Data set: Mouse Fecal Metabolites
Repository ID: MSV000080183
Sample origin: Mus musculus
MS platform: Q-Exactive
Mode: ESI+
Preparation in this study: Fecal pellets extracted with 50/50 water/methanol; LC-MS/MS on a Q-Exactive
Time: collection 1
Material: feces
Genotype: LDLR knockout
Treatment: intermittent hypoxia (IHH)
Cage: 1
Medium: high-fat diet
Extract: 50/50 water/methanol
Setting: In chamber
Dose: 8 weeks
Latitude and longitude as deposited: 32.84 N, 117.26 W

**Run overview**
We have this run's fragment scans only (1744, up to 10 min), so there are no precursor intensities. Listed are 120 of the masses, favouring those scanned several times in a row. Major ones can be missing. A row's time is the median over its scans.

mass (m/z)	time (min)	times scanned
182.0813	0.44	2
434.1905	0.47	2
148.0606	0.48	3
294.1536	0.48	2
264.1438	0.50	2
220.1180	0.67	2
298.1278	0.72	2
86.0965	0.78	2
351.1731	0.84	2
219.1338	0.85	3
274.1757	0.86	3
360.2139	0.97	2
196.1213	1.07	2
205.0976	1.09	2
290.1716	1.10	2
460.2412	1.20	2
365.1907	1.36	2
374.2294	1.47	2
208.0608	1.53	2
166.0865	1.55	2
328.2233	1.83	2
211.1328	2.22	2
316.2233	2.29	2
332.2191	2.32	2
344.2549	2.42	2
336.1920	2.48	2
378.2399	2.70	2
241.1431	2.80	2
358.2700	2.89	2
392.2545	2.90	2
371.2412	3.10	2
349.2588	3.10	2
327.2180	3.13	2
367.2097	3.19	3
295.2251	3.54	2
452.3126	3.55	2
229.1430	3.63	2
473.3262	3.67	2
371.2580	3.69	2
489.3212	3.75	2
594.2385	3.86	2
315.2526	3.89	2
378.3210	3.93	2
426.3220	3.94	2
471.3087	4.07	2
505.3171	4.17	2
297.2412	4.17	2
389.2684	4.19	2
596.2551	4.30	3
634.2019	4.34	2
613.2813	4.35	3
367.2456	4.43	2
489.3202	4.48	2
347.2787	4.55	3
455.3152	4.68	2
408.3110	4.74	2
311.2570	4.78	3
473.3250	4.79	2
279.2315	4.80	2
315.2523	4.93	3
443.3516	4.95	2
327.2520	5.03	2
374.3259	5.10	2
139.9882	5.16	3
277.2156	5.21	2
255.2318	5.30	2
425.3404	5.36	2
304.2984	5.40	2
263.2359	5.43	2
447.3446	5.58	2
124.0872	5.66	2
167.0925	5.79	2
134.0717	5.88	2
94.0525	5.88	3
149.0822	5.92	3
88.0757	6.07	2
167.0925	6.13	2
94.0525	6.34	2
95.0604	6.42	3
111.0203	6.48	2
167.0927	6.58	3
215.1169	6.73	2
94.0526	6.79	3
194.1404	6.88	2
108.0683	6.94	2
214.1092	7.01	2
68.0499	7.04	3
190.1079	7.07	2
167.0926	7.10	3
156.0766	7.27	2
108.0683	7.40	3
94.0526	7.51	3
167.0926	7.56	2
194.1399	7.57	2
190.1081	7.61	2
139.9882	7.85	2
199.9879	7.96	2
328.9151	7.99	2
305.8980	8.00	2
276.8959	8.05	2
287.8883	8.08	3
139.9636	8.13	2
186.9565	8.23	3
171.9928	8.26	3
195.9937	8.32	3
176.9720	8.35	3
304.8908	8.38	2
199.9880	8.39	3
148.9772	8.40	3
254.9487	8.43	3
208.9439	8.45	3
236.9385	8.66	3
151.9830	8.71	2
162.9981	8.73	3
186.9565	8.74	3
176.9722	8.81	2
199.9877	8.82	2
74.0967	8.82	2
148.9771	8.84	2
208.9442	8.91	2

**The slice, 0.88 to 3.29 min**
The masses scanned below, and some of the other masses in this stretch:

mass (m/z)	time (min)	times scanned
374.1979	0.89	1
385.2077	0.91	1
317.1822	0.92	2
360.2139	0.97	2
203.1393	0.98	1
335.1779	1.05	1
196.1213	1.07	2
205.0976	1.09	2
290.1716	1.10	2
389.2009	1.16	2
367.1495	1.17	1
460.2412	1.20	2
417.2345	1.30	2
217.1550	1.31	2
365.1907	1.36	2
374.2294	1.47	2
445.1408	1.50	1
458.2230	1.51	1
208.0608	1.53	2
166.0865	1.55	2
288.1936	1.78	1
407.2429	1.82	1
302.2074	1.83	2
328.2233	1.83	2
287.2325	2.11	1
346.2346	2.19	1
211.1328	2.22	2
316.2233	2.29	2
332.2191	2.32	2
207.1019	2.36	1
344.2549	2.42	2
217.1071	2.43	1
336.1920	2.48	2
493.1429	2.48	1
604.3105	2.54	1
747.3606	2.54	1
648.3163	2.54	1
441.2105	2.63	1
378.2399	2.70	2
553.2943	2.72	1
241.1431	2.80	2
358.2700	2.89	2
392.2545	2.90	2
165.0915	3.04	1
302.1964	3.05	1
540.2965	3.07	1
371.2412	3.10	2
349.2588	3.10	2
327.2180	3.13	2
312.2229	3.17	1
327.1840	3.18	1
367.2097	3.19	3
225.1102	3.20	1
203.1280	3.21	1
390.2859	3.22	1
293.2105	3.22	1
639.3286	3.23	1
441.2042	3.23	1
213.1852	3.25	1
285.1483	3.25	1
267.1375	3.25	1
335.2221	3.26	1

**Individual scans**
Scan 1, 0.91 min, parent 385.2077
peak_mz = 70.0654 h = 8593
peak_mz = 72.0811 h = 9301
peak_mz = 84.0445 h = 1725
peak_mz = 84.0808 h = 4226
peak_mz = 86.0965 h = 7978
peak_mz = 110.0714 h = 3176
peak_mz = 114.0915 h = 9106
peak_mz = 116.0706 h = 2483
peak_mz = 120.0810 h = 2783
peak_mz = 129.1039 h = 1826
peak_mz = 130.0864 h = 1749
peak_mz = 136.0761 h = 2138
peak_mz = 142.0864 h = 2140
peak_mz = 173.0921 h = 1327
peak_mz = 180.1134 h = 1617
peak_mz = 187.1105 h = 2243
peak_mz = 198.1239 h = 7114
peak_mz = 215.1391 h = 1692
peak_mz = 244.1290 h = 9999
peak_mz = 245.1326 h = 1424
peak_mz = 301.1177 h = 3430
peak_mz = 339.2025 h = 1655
Ion formula probably C17H29N4O6+. This ion alone may not settle the call. Estimated probability 0.75.
Annotated peaks: 70.0654 C4H8N+; 72.0811 C4H10N+; 84.0445 C4H6NO+; 84.0808 C5H10N+; 86.0965 C5H12N+; 110.0714 C5H8N3+; 114.0915 C6H12NO+; 116.0706 C5H10NO2+; 120.0810 C8H10N+; 130.0864 C6H12NO2+; 136.0761 C8H10NO+; 142.0864 C7H12NO2+; 173.0921 C7H13N2O3+; 180.1134 C9H14N3O+; 198.1239 C9H16N3O2+; 215.1391 C10H19N2O3+; 244.1290 C10H18N3O4+; 339.2025 C16H27N4O4+

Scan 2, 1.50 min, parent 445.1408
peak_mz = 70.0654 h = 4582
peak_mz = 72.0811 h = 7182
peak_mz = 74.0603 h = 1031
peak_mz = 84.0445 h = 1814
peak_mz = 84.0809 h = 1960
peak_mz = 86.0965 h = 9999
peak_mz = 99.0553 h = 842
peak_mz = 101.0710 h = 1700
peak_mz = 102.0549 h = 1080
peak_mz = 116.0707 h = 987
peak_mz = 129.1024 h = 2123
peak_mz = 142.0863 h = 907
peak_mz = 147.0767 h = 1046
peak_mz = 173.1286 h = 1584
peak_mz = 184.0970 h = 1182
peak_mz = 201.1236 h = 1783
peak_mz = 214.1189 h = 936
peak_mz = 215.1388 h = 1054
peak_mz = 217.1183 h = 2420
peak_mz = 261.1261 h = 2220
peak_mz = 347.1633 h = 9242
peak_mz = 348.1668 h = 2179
Likely formula C15H29N2O9PS ([M+H]+, ion C15H30N2O9PS+). Estimated probability 0.70.
Annotated peaks: 70.0654 C4H8N+; 72.0811 C4H10N+; 74.0603 C3H8NO+; 84.0445 C4H6NO+; 84.0809 C5H10N+; 86.0965 C5H12N+; 99.0553 C4H7N2O+; 101.0710 C4H9N2O+; 102.0549 C4H8NO2+; 116.0707 C5H10NO2+; 129.1024 C6H13N2O+; 142.0863 C7H12NO2+; 147.0767 C5H11N2O3+; 173.1286 C8H17N2O2+; 184.0970 C9H14NO3+; 201.1236 C9H17N2O3+; 214.1189 C7H21NO4P+; 215.1388 C10H19N2O3+; 347.1633 C15H27N2O5S+

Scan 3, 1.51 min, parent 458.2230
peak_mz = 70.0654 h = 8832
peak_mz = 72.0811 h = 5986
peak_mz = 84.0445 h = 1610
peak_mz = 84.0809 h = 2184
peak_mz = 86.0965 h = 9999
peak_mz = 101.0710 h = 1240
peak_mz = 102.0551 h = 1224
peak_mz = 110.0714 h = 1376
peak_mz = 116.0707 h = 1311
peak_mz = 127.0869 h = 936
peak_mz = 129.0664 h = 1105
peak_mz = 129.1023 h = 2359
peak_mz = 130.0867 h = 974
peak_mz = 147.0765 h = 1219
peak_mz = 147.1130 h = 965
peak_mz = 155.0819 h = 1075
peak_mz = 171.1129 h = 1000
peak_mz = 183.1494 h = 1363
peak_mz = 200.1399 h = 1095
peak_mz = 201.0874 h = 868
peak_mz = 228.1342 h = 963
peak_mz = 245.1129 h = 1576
Likely formula C19H31N5O8 ([M+H]+, ion C19H32N5O8+). Estimated probability 0.88. Likely class: Polypeptides. A better scan would help confirm this.
Annotated peaks: 70.0654 C4H8N+; 72.0811 C4H10N+; 84.0445 C4H6NO+; 84.0809 C5H10N+; 86.0965 C5H12N+; 101.0710 C4H9N2O+; 102.0551 C4H8NO2+; 110.0714 C5H8N3+; 116.0707 C5H10NO2+; 127.0869 C6H11N2O+; 129.0664 C5H9N2O2+; 129.1023 C6H13N2O+; 130.0867 C6H12NO2+; 147.0765 C5H11N2O3+; 147.1130 C6H15N2O2+; 155.0819 C7H11N2O2+; 171.1129 C8H15N2O2+; 183.1494 C10H19N2O+; 200.1399 C9H18N3O2+; 201.0874 C8H13N2O4+; 228.1342 C10H18N3O3+; 245.1129 C10H17N2O5+

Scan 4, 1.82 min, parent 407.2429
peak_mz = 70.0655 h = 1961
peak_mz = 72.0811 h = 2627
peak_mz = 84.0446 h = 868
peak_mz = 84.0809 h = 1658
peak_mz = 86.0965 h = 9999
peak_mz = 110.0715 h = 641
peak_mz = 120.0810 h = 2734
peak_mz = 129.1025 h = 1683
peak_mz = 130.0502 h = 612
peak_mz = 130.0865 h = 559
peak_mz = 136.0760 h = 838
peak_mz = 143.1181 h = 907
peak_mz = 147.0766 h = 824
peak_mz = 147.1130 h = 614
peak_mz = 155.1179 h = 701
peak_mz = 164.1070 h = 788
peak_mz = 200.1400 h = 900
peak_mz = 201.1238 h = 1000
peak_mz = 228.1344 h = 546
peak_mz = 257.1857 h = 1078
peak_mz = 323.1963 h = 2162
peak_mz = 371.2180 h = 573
Small ions: 130.0502 C5H8NO3+, 120.0810 C8H10N+, 86.0965 C5H12N+, 84.0809 C5H10N+, 84.0446 C4H6NO+, 72.0811 C4H10N+, 70.0655 C4H8N+. Commonly read as 120.0810 (phenylalanine immonium), 86.0965 (leucine or isoleucine immonium), 84.0809 (lysine or pipecolate immonium), though other structures fit.

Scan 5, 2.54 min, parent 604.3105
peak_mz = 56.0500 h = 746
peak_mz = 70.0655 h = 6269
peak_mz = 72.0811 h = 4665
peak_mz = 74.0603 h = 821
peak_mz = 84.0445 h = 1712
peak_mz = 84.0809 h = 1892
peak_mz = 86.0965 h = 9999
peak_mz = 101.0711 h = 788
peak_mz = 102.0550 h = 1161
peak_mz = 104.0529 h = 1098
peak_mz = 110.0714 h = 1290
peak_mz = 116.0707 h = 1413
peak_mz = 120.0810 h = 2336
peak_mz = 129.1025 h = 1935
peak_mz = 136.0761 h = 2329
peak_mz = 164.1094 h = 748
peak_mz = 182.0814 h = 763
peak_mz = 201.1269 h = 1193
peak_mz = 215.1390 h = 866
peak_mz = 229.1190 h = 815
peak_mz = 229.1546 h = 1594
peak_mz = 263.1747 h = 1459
Ion formula probably C30H46N5O6S+. The call may need more than this one scan. Estimated probability 0.53.
Annotated peaks: 56.0500 C3H6N+; 70.0655 C4H8N+; 72.0811 C4H10N+; 74.0603 C3H8NO+; 84.0445 C4H6NO+; 84.0809 C5H10N+; 86.0965 C5H12N+; 101.0711 C4H9N2O+; 102.0550 C4H8NO2+; 104.0529 C4H10NS+; 110.0714 C5H8N3+; 116.0707 C5H10NO2+; 120.0810 C8H10N+; 129.1025 C6H13N2O+; 136.0761 C8H10NO+; 182.0814 C9H12NO3+; 201.1269 C14H17O+; 215.1390 C10H19N2O3+; 229.1190 C10H17N2O4+; 229.1546 C11H21N2O3+; 263.1747 C15H23N2O2+

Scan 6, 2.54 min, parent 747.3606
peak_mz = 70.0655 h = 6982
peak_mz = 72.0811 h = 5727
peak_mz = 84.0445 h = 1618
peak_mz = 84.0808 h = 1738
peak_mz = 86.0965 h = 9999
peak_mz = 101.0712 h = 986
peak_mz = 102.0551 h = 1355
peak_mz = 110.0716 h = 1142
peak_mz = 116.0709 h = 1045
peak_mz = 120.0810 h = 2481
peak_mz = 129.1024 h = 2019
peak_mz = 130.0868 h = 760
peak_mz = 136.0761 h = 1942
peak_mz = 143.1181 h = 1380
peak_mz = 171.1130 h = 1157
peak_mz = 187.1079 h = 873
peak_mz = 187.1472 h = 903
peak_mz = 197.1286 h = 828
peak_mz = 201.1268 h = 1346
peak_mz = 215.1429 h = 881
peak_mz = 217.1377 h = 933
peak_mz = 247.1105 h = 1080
Small ions: 120.0810 C8H10N+, 116.0709 C5H10NO2+, 102.0551 C4H8NO2+, 101.0712 C4H9N2O+, 86.0965 C5H12N+, 84.0808 C5H10N+, 84.0445 C4H6NO+, 72.0811 C4H10N+, 70.0655 C4H8N+. Commonly read as 120.0810 (phenylalanine immonium), 86.0965 (leucine or isoleucine immonium), 84.0808 (lysine or pipecolate immonium), though other structures fit.

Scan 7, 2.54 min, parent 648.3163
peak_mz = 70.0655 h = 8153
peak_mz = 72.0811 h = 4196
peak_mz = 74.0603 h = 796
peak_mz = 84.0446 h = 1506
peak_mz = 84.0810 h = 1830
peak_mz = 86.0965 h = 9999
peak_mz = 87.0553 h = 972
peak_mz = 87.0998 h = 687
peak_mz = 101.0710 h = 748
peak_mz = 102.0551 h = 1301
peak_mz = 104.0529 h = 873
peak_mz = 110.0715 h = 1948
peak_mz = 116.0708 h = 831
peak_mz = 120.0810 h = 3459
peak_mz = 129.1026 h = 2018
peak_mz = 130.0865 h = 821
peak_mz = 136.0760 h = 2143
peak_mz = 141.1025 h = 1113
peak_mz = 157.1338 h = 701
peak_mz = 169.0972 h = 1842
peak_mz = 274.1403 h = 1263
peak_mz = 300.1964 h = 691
Ion formula probably C29H47N5NaO10+. This ion alone may not settle the call. Estimated probability 0.69.
Annotated peaks: 70.0655 C4H8N+; 72.0811 C4H10N+; 74.0603 C3H8NO+; 84.0446 C4H6NO+; 84.0810 C5H10N+; 86.0965 C5H12N+; 87.0553 C3H7N2O+; 101.0710 C4H9N2O+; 102.0551 C4H8NO2+; 110.0715 C5H8N3+; 116.0708 C5H10NO2+; 120.0810 C8H10N+; 129.1026 C6H13N2O+; 130.0865 C6H12NO2+; 136.0760 C8H10NO+; 141.1025 C7H13N2O+; 157.1338 C8H17N2O+; 169.0972 C8H13N2O2+

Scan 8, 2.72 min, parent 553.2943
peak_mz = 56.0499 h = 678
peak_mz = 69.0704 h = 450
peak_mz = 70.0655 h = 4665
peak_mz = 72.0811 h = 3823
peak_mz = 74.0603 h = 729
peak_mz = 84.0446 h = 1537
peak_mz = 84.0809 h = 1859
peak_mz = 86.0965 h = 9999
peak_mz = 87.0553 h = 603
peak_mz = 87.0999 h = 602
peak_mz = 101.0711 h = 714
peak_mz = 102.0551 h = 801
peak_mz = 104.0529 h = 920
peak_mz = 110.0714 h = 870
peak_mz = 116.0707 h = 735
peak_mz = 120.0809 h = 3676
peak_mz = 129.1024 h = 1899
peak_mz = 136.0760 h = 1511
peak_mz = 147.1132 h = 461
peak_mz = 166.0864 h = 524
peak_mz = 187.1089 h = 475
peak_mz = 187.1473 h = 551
Small ions: 120.0809 C8H10N+, 116.0707 C5H10NO2+, 102.0551 C4H8NO2+, 101.0711 C4H9N2O+, 87.0553 C3H7N2O+, 86.0965 C5H12N+, 84.0809 C5H10N+, 84.0446 C4H6NO+, 74.0603 C3H8NO+, 72.0811 C4H10N+, 70.0655 C4H8N+, 56.0499 C3H6N+. Commonly read as 120.0809 (phenylalanine immonium), 86.0965 (leucine or isoleucine immonium), 84.0809 (lysine or pipecolate immonium), though other structures fit.

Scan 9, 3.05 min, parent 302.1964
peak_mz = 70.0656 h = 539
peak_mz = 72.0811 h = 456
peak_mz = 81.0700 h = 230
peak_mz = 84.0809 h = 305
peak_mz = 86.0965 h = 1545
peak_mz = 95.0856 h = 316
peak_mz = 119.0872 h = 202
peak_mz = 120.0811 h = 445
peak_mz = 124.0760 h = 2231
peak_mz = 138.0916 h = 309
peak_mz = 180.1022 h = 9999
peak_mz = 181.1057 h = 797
Ion formula probably C15H28NO5+. The call may need more than this one scan. Much of the strong signal is not assigned to this ion.

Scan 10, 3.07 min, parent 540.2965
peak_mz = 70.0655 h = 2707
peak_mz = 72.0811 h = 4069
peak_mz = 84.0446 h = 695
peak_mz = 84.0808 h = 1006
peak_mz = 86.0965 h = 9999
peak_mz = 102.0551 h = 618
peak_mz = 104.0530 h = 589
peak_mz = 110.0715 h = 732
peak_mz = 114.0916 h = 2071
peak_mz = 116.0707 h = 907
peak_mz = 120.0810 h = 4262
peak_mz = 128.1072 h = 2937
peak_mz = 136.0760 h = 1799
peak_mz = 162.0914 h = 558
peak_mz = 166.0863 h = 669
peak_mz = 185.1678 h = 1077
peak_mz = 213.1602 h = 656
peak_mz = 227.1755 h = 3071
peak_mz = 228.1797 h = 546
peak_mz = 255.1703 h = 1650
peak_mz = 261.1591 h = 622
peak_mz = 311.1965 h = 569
Small ions: 120.0810 C8H10N+, 116.0707 C5H10NO2+, 102.0551 C4H8NO2+, 86.0965 C5H12N+, 84.0808 C5H10N+, 84.0446 C4H6NO+, 72.0811 C4H10N+, 70.0655 C4H8N+. Commonly read as 120.0810 (phenylalanine immonium), 86.0965 (leucine or isoleucine immonium), 70.0655 (proline immonium), though other structures fit.

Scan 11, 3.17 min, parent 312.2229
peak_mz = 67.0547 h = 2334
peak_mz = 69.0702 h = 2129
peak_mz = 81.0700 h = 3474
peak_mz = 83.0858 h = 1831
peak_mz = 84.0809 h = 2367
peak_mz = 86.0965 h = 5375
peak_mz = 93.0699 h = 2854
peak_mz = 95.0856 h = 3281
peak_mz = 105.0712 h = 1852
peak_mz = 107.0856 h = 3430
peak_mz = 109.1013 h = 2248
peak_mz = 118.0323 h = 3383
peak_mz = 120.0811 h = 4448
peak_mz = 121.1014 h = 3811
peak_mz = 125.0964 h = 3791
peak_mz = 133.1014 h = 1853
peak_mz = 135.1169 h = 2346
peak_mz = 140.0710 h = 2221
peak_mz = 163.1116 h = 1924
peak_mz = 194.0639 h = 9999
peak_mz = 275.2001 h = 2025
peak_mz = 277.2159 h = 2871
Small ions: 135.1169 C10H15+, 133.1014 C10H13+, 121.1014 C9H13+, 120.0811 C8H10N+, 109.1013 C8H13+, 107.0856 C8H11+, 95.0856 C7H11+, 93.0699 C7H9+, 86.0965 C5H12N+, 84.0809 C5H10N+, 83.0858 C6H11+, 81.0700 C6H9+, 69.0702 C5H9+, 67.0547 C5H7+. Commonly read as 120.0811 (phenylalanine immonium), 86.0965 (leucine or isoleucine immonium), 84.0809 (lysine or pipecolate immonium), though other structures fit.

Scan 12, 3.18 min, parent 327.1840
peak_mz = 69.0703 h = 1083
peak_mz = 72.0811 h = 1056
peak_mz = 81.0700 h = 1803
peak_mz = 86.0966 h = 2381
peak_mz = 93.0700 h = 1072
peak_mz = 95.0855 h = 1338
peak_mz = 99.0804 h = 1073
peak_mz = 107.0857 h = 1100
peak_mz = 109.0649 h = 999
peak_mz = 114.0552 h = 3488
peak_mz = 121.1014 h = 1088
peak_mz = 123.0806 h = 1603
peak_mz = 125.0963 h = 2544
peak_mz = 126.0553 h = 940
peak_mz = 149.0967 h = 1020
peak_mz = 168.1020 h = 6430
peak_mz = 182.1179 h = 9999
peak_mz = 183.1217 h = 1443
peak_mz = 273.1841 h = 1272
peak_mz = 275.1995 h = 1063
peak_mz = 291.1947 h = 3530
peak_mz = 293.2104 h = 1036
Small ions: 121.1014 C9H13+, 114.0552 C5H8NO2+, 107.0857 C8H11+, 95.0855 C7H11+, 93.0700 C7H9+, 86.0966 C5H12N+, 81.0700 C6H9+, 72.0811 C4H10N+, 69.0703 C5H9+. Commonly read as 86.0966 (leucine or isoleucine immonium), though other structures fit.

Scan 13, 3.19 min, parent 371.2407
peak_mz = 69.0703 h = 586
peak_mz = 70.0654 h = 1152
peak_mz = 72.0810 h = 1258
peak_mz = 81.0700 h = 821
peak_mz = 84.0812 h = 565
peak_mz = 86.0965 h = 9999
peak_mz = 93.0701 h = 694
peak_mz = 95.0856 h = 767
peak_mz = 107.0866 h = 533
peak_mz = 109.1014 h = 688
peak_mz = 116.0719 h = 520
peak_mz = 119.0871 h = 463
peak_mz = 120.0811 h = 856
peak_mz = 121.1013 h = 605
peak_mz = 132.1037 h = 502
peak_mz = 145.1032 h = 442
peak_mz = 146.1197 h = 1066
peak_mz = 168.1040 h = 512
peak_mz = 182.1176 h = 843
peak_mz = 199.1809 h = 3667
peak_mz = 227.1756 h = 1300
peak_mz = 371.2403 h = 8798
Small ions: 121.1013 C9H13+, 120.0811 C8H10N+, 116.0719 C5H10NO2+, 109.1014 C8H13+, 107.0866 C8H11+, 95.0856 C7H11+, 93.0701 C7H9+, 86.0965 C5H12N+, 84.0812 C5H10N+, 81.0700 C6H9+, 72.0810 C4H10N+, 70.0654 C4H8N+, 69.0703 C5H9+. Commonly read as 86.0965 (leucine or isoleucine immonium), though other structures fit.

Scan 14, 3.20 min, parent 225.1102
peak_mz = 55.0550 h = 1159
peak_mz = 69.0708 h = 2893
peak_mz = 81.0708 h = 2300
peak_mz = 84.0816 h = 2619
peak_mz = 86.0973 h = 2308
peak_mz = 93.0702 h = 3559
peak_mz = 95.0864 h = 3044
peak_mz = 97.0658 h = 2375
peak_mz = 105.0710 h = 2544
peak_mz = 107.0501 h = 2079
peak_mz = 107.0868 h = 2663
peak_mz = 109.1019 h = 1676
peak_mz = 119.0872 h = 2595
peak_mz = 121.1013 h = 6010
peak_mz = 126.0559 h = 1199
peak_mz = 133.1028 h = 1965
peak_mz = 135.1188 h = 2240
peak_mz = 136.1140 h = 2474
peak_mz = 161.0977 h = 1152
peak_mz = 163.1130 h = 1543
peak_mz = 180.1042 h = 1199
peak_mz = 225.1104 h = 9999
Small ions: 121.1013 C9H13+, 109.1019 C8H13+, 97.0658 C6H9O+, 95.0864 C7H11+, 86.0973 C5H12N+, 84.0816 C5H10N+, 81.0708 C6H9+, 69.0708 C5H9+, 55.0550 C4H7+. Commonly read as 86.0973 (leucine or isoleucine immonium), 84.0816 (lysine or pipecolate immonium), though other structures fit.

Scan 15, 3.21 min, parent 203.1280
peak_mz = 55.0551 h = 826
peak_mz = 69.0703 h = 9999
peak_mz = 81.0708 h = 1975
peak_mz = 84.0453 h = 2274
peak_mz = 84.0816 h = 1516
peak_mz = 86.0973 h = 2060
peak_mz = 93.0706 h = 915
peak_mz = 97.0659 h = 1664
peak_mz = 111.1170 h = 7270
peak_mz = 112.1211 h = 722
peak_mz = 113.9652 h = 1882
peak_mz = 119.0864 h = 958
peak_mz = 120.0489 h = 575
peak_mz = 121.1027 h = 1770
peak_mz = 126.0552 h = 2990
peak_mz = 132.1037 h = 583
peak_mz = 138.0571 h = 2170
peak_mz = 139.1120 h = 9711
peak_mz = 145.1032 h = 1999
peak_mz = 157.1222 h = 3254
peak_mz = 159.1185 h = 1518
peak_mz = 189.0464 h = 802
Losses from the precursor: CH2O2 to 157.1222, CH2O2 + H2O to 139.1120. Small ions: 111.1170 C8H15+, 97.0659 C6H9O+, 86.0973 C5H12N+, 84.0816 C5H10N+, 81.0708 C6H9+, 69.0703 C5H9+, 55.0551 C4H7+. Commonly read as 86.0973 (leucine or isoleucine immonium), 84.0816 (lysine or pipecolate immonium), though other structures fit.

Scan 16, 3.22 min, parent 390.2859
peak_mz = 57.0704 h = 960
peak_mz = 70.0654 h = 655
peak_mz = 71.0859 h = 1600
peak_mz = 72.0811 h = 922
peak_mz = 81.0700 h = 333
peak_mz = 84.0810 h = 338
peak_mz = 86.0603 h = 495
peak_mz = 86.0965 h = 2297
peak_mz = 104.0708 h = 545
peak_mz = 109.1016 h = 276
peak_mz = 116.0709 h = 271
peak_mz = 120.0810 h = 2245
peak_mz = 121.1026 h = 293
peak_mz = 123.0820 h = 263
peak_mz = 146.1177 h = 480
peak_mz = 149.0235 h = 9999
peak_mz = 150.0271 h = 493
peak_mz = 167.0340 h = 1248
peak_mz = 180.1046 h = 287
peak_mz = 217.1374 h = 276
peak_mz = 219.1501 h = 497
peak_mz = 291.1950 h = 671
Small ions: 120.0810 C8H10N+, 104.0708 C4H10NO2+, 86.0965 C5H12N+, 72.0811 C4H10N+, 71.0859 C5H11+, 70.0654 C4H8N+, 57.0704 C4H9+. Commonly read as 120.0810 (phenylalanine immonium), 86.0965 (leucine or isoleucine immonium), though other structures fit.

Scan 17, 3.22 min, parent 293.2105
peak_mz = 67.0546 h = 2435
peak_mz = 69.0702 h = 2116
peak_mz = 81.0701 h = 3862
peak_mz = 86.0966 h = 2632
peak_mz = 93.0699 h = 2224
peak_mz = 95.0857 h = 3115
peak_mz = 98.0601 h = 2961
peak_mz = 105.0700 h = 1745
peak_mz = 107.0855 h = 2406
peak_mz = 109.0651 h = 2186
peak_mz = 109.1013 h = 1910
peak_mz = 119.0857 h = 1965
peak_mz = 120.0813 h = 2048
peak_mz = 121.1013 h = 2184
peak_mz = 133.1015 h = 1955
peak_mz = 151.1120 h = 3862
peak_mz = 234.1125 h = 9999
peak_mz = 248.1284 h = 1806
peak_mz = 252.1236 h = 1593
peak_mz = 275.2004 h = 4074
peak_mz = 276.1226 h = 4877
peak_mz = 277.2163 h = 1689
Losses from the precursor: H2O to 275.2004. Small ions: 133.1015 C10H13+, 121.1013 C9H13+, 119.0857 C9H11+, 109.1013 C8H13+, 107.0855 C8H11+, 105.0700 C8H9+, 95.0857 C7H11+, 93.0699 C7H9+, 86.0966 C5H12N+, 81.0701 C6H9+, 69.0702 C5H9+, 67.0546 C5H7+. Commonly read as 86.0966 (leucine or isoleucine immonium), though other structures fit.

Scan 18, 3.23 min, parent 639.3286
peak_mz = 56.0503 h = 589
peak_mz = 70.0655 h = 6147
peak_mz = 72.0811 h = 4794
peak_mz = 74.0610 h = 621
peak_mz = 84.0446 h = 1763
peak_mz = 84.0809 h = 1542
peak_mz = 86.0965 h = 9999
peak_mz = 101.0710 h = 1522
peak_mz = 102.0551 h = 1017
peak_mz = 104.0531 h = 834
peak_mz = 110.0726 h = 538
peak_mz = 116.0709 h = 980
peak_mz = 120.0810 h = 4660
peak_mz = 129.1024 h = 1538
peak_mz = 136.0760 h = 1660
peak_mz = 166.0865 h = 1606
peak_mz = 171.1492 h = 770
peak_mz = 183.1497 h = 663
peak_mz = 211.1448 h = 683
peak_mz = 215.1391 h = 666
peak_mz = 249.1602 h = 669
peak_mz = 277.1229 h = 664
Small ions: 120.0810 C8H10N+, 116.0709 C5H10NO2+, 102.0551 C4H8NO2+, 101.0710 C4H9N2O+, 86.0965 C5H12N+, 84.0809 C5H10N+, 84.0446 C4H6NO+, 74.0610 C3H8NO+, 72.0811 C4H10N+, 70.0655 C4H8N+, 56.0503 C3H6N+. Commonly read as 120.0810 (phenylalanine immonium), 86.0965 (leucine or isoleucine immonium), 84.0809 (lysine or pipecolate immonium), though other structures fit.

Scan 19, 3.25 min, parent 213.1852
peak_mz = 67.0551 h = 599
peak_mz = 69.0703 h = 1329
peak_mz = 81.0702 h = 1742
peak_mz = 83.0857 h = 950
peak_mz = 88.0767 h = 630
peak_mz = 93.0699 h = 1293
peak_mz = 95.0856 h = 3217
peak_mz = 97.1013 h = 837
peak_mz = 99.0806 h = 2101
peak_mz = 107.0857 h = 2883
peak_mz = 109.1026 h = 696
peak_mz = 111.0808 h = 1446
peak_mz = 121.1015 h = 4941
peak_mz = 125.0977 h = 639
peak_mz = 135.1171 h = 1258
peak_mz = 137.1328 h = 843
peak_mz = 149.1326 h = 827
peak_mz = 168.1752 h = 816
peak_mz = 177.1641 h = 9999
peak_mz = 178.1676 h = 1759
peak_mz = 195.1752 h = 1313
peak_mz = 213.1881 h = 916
Likely formula C13H24O2 ([M+H]+, ion C13H25O2+). Estimated probability 0.87.
Annotated peaks: 67.0551 C5H7+; 69.0703 C5H9+; 81.0702 C6H9+; 83.0857 C6H11+; 93.0699 C7H9+; 95.0856 C7H11+; 97.1013 C7H13+; 99.0806 C6H11O+; 107.0857 C8H11+; 109.1026 C8H13+; 111.0808 C7H11O+; 135.1171 C10H15+; 137.1328 C10H17+; 149.1326 C11H17+; 177.1641 C13H21+; 195.1752 C13H23O+

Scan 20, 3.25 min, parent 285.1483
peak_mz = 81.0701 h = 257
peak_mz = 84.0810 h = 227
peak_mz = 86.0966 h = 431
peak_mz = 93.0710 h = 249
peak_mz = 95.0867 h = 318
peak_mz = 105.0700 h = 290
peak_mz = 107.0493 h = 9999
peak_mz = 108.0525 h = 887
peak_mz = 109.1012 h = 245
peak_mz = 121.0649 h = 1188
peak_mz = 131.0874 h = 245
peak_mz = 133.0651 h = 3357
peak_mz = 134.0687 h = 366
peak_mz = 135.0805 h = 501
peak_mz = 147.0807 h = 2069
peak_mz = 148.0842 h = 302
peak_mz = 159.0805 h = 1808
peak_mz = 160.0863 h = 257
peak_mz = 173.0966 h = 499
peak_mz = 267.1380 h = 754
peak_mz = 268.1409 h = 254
[M+H-H2O]+, C18H22O4, OCC(Cc1cccc(O)c1)C(CO)Cc1cccc(O)c1, Enterodiol [level 2]. (Lignans, neolignans and related compounds / Dibenzylbutane lignans).
Annotated peaks: 105.0700 C8H9+; 107.0493 C7H7O+ from *Cc1cccc(O)c1; 121.0649 C8H9O+; 133.0651 C9H9O+; 135.0805 C9H11O+; 147.0807 C10H11O+; 159.0805 C11H11O+; 173.0966 C12H13O+; 267.1380 C18H19O2+

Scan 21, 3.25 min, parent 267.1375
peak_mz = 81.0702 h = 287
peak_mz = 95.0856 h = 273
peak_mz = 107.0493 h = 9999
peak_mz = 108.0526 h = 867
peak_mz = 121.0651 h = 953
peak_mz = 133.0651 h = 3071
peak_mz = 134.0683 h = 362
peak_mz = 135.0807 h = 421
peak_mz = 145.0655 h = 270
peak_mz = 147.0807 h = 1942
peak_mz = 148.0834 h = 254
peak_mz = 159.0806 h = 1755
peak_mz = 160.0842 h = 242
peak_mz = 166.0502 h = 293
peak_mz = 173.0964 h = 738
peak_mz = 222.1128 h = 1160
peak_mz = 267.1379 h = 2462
Appears at about the same time as scan 20, and the two masses fit one molecule, C18H22O4, as [M+H-H2O]+ there and [M+H-2H2O]+ here. So this ion is probably C18H19O2+.
Annotated peaks: 107.0493 C7H7O+; 121.0651 C8H9O+; 133.0651 C9H9O+; 135.0807 C9H11O+; 147.0807 C10H11O+; 159.0806 C11H11O+; 173.0964 C12H13O+; 267.1379 C18H19O2+ precursor
Possible structures for C18H18O2 [M+H]+ (probability): 4b,5,6,10b,11,12-hexahydrochrysene-2,8-diol, Oc1ccc2c(c1)CCC1c3ccc(O)cc3CCC21 (0.08); Oc1ccc2c(c1)CCC1(C2)Cc2ccc(O)cc2C1 (0.05); Oc1ccc2c(c1)CC1(CC2)Cc2ccc(O)cc2C1 (0.04); none of these (0.83)

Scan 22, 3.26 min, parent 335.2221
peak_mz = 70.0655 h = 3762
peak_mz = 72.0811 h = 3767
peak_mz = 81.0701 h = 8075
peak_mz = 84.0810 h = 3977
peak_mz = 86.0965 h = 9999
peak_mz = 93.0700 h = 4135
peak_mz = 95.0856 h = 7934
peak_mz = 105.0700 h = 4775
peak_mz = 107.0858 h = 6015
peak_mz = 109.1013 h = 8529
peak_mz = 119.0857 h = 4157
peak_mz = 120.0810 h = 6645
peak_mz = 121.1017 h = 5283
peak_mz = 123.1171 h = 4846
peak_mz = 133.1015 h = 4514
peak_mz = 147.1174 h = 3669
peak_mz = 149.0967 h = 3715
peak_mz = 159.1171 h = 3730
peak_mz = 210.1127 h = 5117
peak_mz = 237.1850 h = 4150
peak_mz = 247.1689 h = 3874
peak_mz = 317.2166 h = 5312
Small ions: 159.1171 C12H15+, 147.1174 C11H15+, 133.1015 C10H13+, 123.1171 C9H15+, 121.1017 C9H13+, 120.0810 C8H10N+, 119.0857 C9H11+, 109.1013 C8H13+, 107.0858 C8H11+, 105.0700 C8H9+, 95.0856 C7H11+, 93.0700 C7H9+, 86.0965 C5H12N+, 84.0810 C5H10N+, 81.0701 C6H9+, 72.0811 C4H10N+, 70.0655 C4H8N+. Commonly read as 120.0810 (phenylalanine immonium), 86.0965 (leucine or isoleucine immonium), 84.0810 (lysine or pipecolate immonium), though other structures fit.

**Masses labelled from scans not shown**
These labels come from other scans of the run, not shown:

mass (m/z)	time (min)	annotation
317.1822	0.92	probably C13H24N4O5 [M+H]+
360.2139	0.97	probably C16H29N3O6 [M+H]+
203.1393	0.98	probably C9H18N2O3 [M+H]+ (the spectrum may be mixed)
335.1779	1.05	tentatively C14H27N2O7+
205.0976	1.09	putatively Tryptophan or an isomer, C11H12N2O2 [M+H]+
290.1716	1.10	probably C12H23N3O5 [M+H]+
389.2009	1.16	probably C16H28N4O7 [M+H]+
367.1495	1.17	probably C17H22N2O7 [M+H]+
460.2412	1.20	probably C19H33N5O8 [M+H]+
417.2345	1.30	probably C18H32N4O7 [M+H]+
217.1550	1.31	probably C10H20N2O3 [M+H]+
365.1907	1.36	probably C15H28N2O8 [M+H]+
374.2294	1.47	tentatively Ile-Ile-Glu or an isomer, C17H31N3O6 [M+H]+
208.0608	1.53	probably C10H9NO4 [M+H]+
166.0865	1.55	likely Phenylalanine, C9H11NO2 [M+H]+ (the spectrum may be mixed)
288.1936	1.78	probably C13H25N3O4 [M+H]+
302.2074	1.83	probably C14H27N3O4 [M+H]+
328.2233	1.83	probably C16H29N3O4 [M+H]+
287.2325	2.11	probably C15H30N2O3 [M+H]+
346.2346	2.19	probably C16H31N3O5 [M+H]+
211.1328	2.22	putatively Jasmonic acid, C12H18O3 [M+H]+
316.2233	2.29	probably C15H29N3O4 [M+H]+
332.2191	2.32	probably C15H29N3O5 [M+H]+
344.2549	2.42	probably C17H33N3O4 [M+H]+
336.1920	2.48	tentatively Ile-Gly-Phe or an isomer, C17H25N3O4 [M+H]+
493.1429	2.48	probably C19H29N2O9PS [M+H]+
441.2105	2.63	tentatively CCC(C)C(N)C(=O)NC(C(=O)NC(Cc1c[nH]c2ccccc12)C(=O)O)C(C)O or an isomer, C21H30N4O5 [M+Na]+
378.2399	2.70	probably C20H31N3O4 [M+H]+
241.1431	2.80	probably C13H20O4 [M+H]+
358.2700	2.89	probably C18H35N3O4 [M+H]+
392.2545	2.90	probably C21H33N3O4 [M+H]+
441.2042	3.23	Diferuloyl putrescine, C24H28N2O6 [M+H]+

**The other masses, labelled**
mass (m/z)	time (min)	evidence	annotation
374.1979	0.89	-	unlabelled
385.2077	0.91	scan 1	tentatively C17H29N4O6+
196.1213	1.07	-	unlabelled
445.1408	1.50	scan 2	probably C15H29N2O9PS [M+H]+
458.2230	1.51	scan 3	probably C19H31N5O8 [M+H]+
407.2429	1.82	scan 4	unlabelled
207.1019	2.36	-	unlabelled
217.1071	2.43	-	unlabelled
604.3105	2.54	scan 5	tentatively C30H46N5O6S+
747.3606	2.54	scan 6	unlabelled
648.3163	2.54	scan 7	tentatively C29H47N5NaO10+
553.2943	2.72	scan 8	unlabelled
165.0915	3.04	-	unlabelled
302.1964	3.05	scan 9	tentatively C15H28NO5+ (the spectrum may be mixed)
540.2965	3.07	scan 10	unlabelled
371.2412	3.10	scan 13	unlabelled
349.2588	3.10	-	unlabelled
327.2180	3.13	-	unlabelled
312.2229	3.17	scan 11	unlabelled
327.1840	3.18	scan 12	unlabelled
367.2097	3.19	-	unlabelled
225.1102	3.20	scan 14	unlabelled
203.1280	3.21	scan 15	unlabelled
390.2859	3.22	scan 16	unlabelled
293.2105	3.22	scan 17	unlabelled
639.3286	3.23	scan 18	unlabelled
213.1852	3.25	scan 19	probably C13H24O2 [M+H]+
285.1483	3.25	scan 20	putatively Enterodiol, C18H22O4 [M+H-H2O]+
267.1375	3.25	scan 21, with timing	probably [M+H-2H2O]+ of the molecule that gives 285.1483 (putatively Enterodiol)
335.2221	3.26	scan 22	unlabelled

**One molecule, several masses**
- At 3.25 min, 2 masses probably come from one molecule, putatively Enterodiol (C18H22O4): 285.1483 [M+H-H2O]+ and 267.1375 [M+H-2H2O]+.